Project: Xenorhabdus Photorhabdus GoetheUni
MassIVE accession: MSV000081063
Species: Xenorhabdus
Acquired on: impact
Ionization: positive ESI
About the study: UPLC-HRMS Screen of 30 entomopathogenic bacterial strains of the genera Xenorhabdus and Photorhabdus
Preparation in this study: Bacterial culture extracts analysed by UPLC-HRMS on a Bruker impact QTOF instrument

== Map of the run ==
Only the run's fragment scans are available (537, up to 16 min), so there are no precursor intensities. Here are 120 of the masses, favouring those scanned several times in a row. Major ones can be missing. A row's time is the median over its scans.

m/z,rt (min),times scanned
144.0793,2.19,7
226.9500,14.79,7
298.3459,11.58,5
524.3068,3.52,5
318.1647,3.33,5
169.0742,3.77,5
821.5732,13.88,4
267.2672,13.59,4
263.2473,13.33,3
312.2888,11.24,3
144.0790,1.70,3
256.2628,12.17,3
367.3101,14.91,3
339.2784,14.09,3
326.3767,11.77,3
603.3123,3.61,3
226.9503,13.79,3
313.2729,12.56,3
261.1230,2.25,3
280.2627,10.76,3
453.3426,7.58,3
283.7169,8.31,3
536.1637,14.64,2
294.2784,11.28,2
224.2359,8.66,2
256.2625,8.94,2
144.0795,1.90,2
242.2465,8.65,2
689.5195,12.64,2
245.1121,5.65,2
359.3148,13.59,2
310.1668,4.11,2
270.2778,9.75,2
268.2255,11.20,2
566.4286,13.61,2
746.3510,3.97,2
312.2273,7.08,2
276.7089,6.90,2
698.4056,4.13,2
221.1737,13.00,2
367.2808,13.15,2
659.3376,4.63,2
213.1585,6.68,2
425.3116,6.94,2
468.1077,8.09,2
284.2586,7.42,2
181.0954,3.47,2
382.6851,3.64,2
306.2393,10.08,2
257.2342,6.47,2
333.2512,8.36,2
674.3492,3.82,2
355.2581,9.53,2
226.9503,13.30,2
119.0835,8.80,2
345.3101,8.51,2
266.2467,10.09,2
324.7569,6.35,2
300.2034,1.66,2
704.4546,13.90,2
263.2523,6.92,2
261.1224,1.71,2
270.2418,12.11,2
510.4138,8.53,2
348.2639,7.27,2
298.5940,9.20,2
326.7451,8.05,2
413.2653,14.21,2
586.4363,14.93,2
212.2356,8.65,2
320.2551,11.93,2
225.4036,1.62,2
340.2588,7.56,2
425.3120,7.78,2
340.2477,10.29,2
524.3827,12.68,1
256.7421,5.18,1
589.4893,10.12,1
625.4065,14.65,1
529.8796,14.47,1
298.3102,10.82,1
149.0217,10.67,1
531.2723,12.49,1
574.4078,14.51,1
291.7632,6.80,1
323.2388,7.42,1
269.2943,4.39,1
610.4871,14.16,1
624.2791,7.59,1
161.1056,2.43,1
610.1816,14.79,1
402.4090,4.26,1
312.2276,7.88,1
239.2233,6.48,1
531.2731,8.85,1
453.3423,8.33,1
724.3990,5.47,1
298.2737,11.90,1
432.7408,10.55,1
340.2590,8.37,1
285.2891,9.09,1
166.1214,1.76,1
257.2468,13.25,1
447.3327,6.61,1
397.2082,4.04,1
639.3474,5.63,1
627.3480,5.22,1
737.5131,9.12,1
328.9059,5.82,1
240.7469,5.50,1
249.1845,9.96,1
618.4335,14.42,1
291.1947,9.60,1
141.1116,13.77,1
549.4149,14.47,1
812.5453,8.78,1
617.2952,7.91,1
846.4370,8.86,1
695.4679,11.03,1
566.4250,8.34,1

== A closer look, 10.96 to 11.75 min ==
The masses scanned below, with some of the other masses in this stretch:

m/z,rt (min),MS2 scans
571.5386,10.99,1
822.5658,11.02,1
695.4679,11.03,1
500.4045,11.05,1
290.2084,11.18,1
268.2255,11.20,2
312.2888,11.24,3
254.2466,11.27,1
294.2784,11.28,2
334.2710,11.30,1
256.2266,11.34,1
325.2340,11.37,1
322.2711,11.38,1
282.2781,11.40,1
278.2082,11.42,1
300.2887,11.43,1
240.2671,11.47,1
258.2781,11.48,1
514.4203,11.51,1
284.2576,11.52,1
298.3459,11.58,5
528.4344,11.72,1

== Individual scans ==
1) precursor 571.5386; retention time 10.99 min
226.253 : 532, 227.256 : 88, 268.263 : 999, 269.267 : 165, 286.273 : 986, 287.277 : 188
Tentative composition C34H71N2O4+.
Fragment ions:
- 226.253 = C15H32N+
- 268.263 = C17H34NO+
- 286.273 = C17H36NO2+

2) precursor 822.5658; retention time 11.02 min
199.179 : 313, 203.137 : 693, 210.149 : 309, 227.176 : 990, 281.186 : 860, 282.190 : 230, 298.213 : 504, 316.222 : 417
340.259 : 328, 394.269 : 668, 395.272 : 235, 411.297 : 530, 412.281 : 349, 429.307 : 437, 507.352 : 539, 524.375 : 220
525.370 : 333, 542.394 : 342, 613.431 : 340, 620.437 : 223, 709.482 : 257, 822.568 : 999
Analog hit: taxlllaid A | CC(C)CCCC(=O)NC1C(=O)NC(C)C(=O)NC(CC(C)C)C(=O)NC(CC(C)C)C(=O)NC(CC(C)C)C(=O)NC(CC(C)C)C(O)=NC(C)C(=O)OC1C | [M+H]+ | delta +14.0157 | +CH2. Formula C42H75N7O9, [M+H]+. Probably one more CH2 (methylated form or homolog); the site is not known. The scaffold is a hypothesis.
Fragment ions:
- 199.179 = C11H23N2O+
- 203.137 = C9H19N2O3+
- 210.149 = C12H20NO2+
- 822.568 = C42H76N7O9+ precursor

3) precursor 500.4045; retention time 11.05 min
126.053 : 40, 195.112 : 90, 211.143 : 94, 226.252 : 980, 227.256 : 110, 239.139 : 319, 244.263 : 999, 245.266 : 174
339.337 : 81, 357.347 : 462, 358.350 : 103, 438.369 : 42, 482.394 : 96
Tentative composition C27H54N3O5+.
Fragment ions:
- 126.053 = C6H8NO2+
- 195.112 = C10H15N2O2+
- 211.143 = C11H19N2O2+
- 226.252 = C15H32N+
- 244.263 = C15H34NO+
- 339.337 = C21H43N2O+ loss of C6H11NO4
- 438.369 = C25H48N3O3+ loss of C2H6O2
- 482.394 = C27H52N3O4+ loss of H2O

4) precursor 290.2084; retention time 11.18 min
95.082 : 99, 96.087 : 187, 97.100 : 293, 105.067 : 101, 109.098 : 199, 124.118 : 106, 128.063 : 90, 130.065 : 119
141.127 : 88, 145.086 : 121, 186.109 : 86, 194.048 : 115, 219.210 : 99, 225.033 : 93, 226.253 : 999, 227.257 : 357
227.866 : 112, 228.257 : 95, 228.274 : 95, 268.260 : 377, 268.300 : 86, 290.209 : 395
By mass alone: 97.100 C7H13+.

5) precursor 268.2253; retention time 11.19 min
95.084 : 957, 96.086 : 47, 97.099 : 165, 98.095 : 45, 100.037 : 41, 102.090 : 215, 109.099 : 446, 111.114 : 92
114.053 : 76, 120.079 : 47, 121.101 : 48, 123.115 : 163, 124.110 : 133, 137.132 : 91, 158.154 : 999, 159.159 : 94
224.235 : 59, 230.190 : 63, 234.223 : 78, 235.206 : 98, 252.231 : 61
By mass alone: 137.132 C10H17+, 97.099 C7H13+.

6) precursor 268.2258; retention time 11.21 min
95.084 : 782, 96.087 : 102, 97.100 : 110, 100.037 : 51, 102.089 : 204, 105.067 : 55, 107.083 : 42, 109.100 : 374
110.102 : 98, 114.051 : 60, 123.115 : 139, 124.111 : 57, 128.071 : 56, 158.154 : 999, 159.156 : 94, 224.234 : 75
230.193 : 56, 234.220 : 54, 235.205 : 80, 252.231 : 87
Candidate ion formulas, none certain: C16H30NO2+, score 0.73. Under C16H30NO2+: assigned product ions: 224.234 C15H30N+, 158.154 C9H20NO+, 128.071 C6H10NO2+, 124.111 C8H14N+, 123.115 C9H15+, 109.100 C8H13+, 107.083 C8H11+, 102.089 C5H12NO+, 100.037 C4H6NO2+, 97.100 C7H13+, 95.084 C7H11+.

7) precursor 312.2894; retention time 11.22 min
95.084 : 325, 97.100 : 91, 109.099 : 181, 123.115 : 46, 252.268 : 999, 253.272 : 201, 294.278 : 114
Tentative composition C19H38NO2+. This scan alone may not settle the call.
Fragment ions:
- 95.084 = C7H11+
- 97.100 = C7H13+
- 109.099 = C8H13+
- 123.115 = C9H15+ loss of C10H23NO2
- 252.268 = C17H34N+ loss of C2H4O2
- 294.278 = C19H36NO+ loss of H2O

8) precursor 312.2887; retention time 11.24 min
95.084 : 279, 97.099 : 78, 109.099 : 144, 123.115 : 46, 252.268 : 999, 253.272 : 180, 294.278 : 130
Tentative composition C19H38NO2+. This scan alone may not settle the call.
Fragment ions:
- 95.084 = C7H11+
- 97.099 = C7H13+
- 109.099 = C8H13+
- 123.115 = C9H15+ loss of C10H23NO2
- 252.268 = C17H34N+ loss of C2H4O2
- 294.278 = C19H36NO+ loss of H2O

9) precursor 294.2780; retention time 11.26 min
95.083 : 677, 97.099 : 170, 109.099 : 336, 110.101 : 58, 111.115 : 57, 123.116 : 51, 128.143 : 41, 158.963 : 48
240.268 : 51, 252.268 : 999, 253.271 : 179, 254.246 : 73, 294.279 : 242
Tentative composition C19H36NO+. Another ion of the same compound would help confirm this.
Fragment ions:
- 95.083 = C7H11+ loss of C12H25NO
- 97.099 = C7H13+ loss of C12H23NO
- 109.099 = C8H13+ loss of C11H23NO
- 111.115 = C8H15+ loss of C11H21NO
- 123.116 = C9H15+ loss of C10H21NO
- 128.143 = C8H18N+ loss of C11H18O
- 240.268 = C16H34N+ loss of C3H2O
- 252.268 = C17H34N+ loss of C2H2O
- 254.246 = C16H32NO+ loss of C3H4
- 294.279 = C19H36NO+ precursor

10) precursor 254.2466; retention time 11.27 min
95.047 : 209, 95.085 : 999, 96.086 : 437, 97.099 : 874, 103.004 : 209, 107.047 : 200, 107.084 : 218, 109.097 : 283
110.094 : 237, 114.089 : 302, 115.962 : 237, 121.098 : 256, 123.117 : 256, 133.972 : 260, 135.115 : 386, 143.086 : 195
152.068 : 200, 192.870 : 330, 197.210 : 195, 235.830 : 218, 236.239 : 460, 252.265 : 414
Tentative composition C16H32NO+.

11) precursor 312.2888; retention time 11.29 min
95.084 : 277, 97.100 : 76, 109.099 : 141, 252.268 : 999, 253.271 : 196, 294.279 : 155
Tentative composition C19H38NO2+. This scan alone may not settle the call.
Fragment ions:
- 95.084 = C7H11+
- 97.100 = C7H13+
- 109.099 = C8H13+
- 252.268 = C17H34N+ loss of C2H4O2
- 294.279 = C19H36NO+ loss of H2O

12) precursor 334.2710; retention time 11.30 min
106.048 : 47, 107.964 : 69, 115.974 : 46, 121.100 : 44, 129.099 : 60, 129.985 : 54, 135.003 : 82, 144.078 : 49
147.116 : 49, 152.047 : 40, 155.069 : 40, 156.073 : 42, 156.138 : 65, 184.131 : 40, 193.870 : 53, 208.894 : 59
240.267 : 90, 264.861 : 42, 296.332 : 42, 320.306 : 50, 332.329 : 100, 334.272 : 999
Tentative composition C19H37NNaO2+. Another ion of the same compound would help confirm this.

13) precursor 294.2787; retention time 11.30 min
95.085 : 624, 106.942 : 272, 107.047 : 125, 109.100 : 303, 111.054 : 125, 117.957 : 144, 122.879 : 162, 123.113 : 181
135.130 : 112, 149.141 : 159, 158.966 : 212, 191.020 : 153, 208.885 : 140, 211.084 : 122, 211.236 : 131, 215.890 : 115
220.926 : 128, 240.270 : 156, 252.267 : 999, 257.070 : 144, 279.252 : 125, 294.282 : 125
Tentative composition C19H36NO+.

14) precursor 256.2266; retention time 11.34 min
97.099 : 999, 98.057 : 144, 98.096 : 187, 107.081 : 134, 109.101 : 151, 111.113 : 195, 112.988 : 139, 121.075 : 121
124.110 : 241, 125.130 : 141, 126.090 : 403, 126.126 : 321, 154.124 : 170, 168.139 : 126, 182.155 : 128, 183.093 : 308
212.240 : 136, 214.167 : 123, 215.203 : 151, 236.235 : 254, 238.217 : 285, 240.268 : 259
Ion formula C15H30NO2+; adduct and structure open.
Ranked candidates for C15H29NO2 [M+H]+:
- 2,2-dimethyl-4-[[(4-methylcyclohexyl)amino]methyl]oxan-4-ol, CC1CCC(NCC2(O)CCOC(C)(C)C2)CC1: 14%
- none of these: 86%
Fragment ions:
- 97.099 = C7H13+ loss of C8H17NO2
- 98.057 = C5H8NO+ loss of C10H22O
- 98.096 = C6H12N+ loss of C9H18O2
- 109.101 = C8H13+ loss of C7H17NO2
- 124.110 = C8H14N+ loss of C7H16O2
- 125.130 = C9H17+ loss of C6H13NO2
- 126.090 = C7H12NO+ loss of C8H18O
- 126.126 = C8H16N+ loss of C7H14O2

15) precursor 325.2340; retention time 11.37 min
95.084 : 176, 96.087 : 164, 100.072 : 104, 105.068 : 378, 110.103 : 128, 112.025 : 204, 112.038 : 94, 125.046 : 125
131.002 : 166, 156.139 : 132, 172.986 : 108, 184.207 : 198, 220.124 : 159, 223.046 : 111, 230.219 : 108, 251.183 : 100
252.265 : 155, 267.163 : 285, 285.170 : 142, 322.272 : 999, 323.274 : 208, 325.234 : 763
Tentative composition C17H34NaO4+. Another ion of the same compound would help confirm this. Some main peaks are unassigned, so the spectrum may be mixed.

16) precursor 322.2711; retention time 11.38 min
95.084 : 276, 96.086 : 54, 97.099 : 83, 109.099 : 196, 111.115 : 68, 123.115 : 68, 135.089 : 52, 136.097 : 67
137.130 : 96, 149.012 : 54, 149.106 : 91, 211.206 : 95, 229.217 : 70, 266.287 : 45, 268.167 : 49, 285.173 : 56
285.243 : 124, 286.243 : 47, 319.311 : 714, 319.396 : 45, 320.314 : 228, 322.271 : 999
Ion formula C18H37NNaO2+; adduct and structure open. Another ion of the same compound would help confirm this.

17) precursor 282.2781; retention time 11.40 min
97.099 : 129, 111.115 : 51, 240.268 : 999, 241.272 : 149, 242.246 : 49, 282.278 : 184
Ion formula C18H36NO+; adduct and structure open.
Fragment ions:
- 97.099 = C7H13+ loss of C11H23NO
- 111.115 = C8H15+ loss of C10H21NO
- 240.268 = C16H34N+ loss of C2H2O
- 242.246 = C15H32NO+ loss of C3H4
- 282.278 = C18H36NO+ precursor

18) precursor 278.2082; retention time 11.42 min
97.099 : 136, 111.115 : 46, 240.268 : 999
Tentative composition C15H29NNaO2+. Another ion of the same compound would help confirm this. Some main peaks are unassigned, so the spectrum may be mixed.

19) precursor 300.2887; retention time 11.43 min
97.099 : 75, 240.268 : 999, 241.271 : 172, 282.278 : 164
Ion C18H38NO2+, likely [M+H]+ of C18H37NO2; structure open.
Ranked candidates for C18H37NO2 [M+H]+:
- N-[(2S,3R)-3-hydroxyhexadecan-2-yl]acetamide, CCCCCCCCCCCCCC(O)C(C)NC(C)=O: 22%
- N-(16-hydroxyhexadecyl)acetamide, CC(=O)NCCCCCCCCCCCCCCCCO: 18%
- N-(2-hydroxyhexadecan-6-yl)acetamide, CCCCCCCCCCC(CCCC(C)O)NC(C)=O: 3%
- none of these: 57%
Fragment ions:
- 97.099 = C7H13+
- 240.268 = C16H34N+ loss of C2H4O2
- 282.278 = C18H36NO+ loss of H2O

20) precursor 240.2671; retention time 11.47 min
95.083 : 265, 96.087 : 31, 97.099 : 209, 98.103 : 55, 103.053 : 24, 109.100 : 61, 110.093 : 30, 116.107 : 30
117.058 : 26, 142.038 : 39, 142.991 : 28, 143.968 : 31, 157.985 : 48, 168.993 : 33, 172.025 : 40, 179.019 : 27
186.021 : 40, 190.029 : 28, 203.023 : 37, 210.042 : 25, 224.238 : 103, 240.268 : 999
Tentative composition C16H34N+.

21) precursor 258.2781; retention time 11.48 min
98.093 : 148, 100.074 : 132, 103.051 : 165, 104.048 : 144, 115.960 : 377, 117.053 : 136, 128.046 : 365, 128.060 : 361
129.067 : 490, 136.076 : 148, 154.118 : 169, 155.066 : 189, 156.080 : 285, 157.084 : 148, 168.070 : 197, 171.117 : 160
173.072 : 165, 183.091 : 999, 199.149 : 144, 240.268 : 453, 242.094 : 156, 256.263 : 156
Tentative composition C16H36NO+. Some main peaks are unassigned, so the spectrum may be mixed.

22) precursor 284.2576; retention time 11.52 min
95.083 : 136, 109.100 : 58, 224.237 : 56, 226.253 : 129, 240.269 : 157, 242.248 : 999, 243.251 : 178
Ion C17H34NO2+, likely [M+H]+ of C17H33NO2; structure open. This scan alone may not settle the call.
Fragment ions:
- 95.083 = C7H11+ loss of C10H23NO2
- 109.100 = C8H13+ loss of C9H21NO2
- 224.237 = C15H30N+ loss of C2H4O2
- 226.253 = C15H32N+ loss of C2H2O2
- 240.269 = C16H34N+ loss of CO2
- 242.248 = C15H32NO+ loss of C2H2O

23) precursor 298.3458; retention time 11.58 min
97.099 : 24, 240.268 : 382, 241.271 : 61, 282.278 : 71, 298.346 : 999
Ion formula C20H44N+; adduct and structure open. Likely class: Organonitrogen compounds.
Ranked candidates:
- Dymanthine, CCCCCCCCCCCCCCCCCCN(C)C as [M+H]+: 14%
- tributyl(octyl)azanium, CCCCCCCC[N+](CCCC)(CCCC)CCCC as [M]+: 3%
- none of these: 83%
Fragment ions:
- 97.099 = C7H13+
- 240.268 = C16H34N+ loss of C4H10
- 298.346 = C20H44N+ precursor

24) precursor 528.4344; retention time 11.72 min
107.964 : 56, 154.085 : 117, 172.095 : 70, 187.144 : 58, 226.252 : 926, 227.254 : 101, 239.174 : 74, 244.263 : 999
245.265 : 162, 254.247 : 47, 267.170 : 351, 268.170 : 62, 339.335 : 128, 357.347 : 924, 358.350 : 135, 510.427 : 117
Candidate ion formulas, none certain: C29H58N3O5+, score 0.21.

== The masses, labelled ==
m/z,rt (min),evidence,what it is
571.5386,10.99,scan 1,tentatively C34H71N2O4+
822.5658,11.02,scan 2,probably C42H75N7O9 [M+H]+
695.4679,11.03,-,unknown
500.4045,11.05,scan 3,tentatively C27H54N3O5+
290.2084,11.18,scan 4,unknown
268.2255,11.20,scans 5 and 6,unknown
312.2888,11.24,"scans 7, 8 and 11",tentatively C19H38NO2+
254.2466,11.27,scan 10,tentatively C16H32NO+
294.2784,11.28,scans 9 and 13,tentatively C19H36NO+
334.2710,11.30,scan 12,tentatively C19H37NNaO2+
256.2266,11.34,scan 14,C15H30NO2+
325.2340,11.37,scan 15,tentatively C17H34NaO4+ (the spectrum may be mixed)
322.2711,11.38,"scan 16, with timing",probably [M+Na]+ of the molecule that gives 300.2887 (C18H37NO2)
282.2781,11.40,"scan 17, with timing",probably [M+H-H2O]+ of the molecule that gives 300.2887 (C18H37NO2)
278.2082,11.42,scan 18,tentatively C15H29NNaO2+ (the spectrum may be mixed)
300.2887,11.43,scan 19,probably C18H37NO2 [M+H]+
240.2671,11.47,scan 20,tentatively C16H34N+
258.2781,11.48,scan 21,tentatively C16H36NO+ (the spectrum may be mixed)
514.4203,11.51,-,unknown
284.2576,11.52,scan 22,probably C17H33NO2 [M+H]+
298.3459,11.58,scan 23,C20H44N+
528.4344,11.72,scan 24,unknown

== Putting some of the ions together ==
- At 11.43 min, 3 masses probably come from one molecule, C18H37NO2: 300.2887 [M+H]+, 322.2711 [M+Na]+ and 282.2781 [M+H-H2O]+.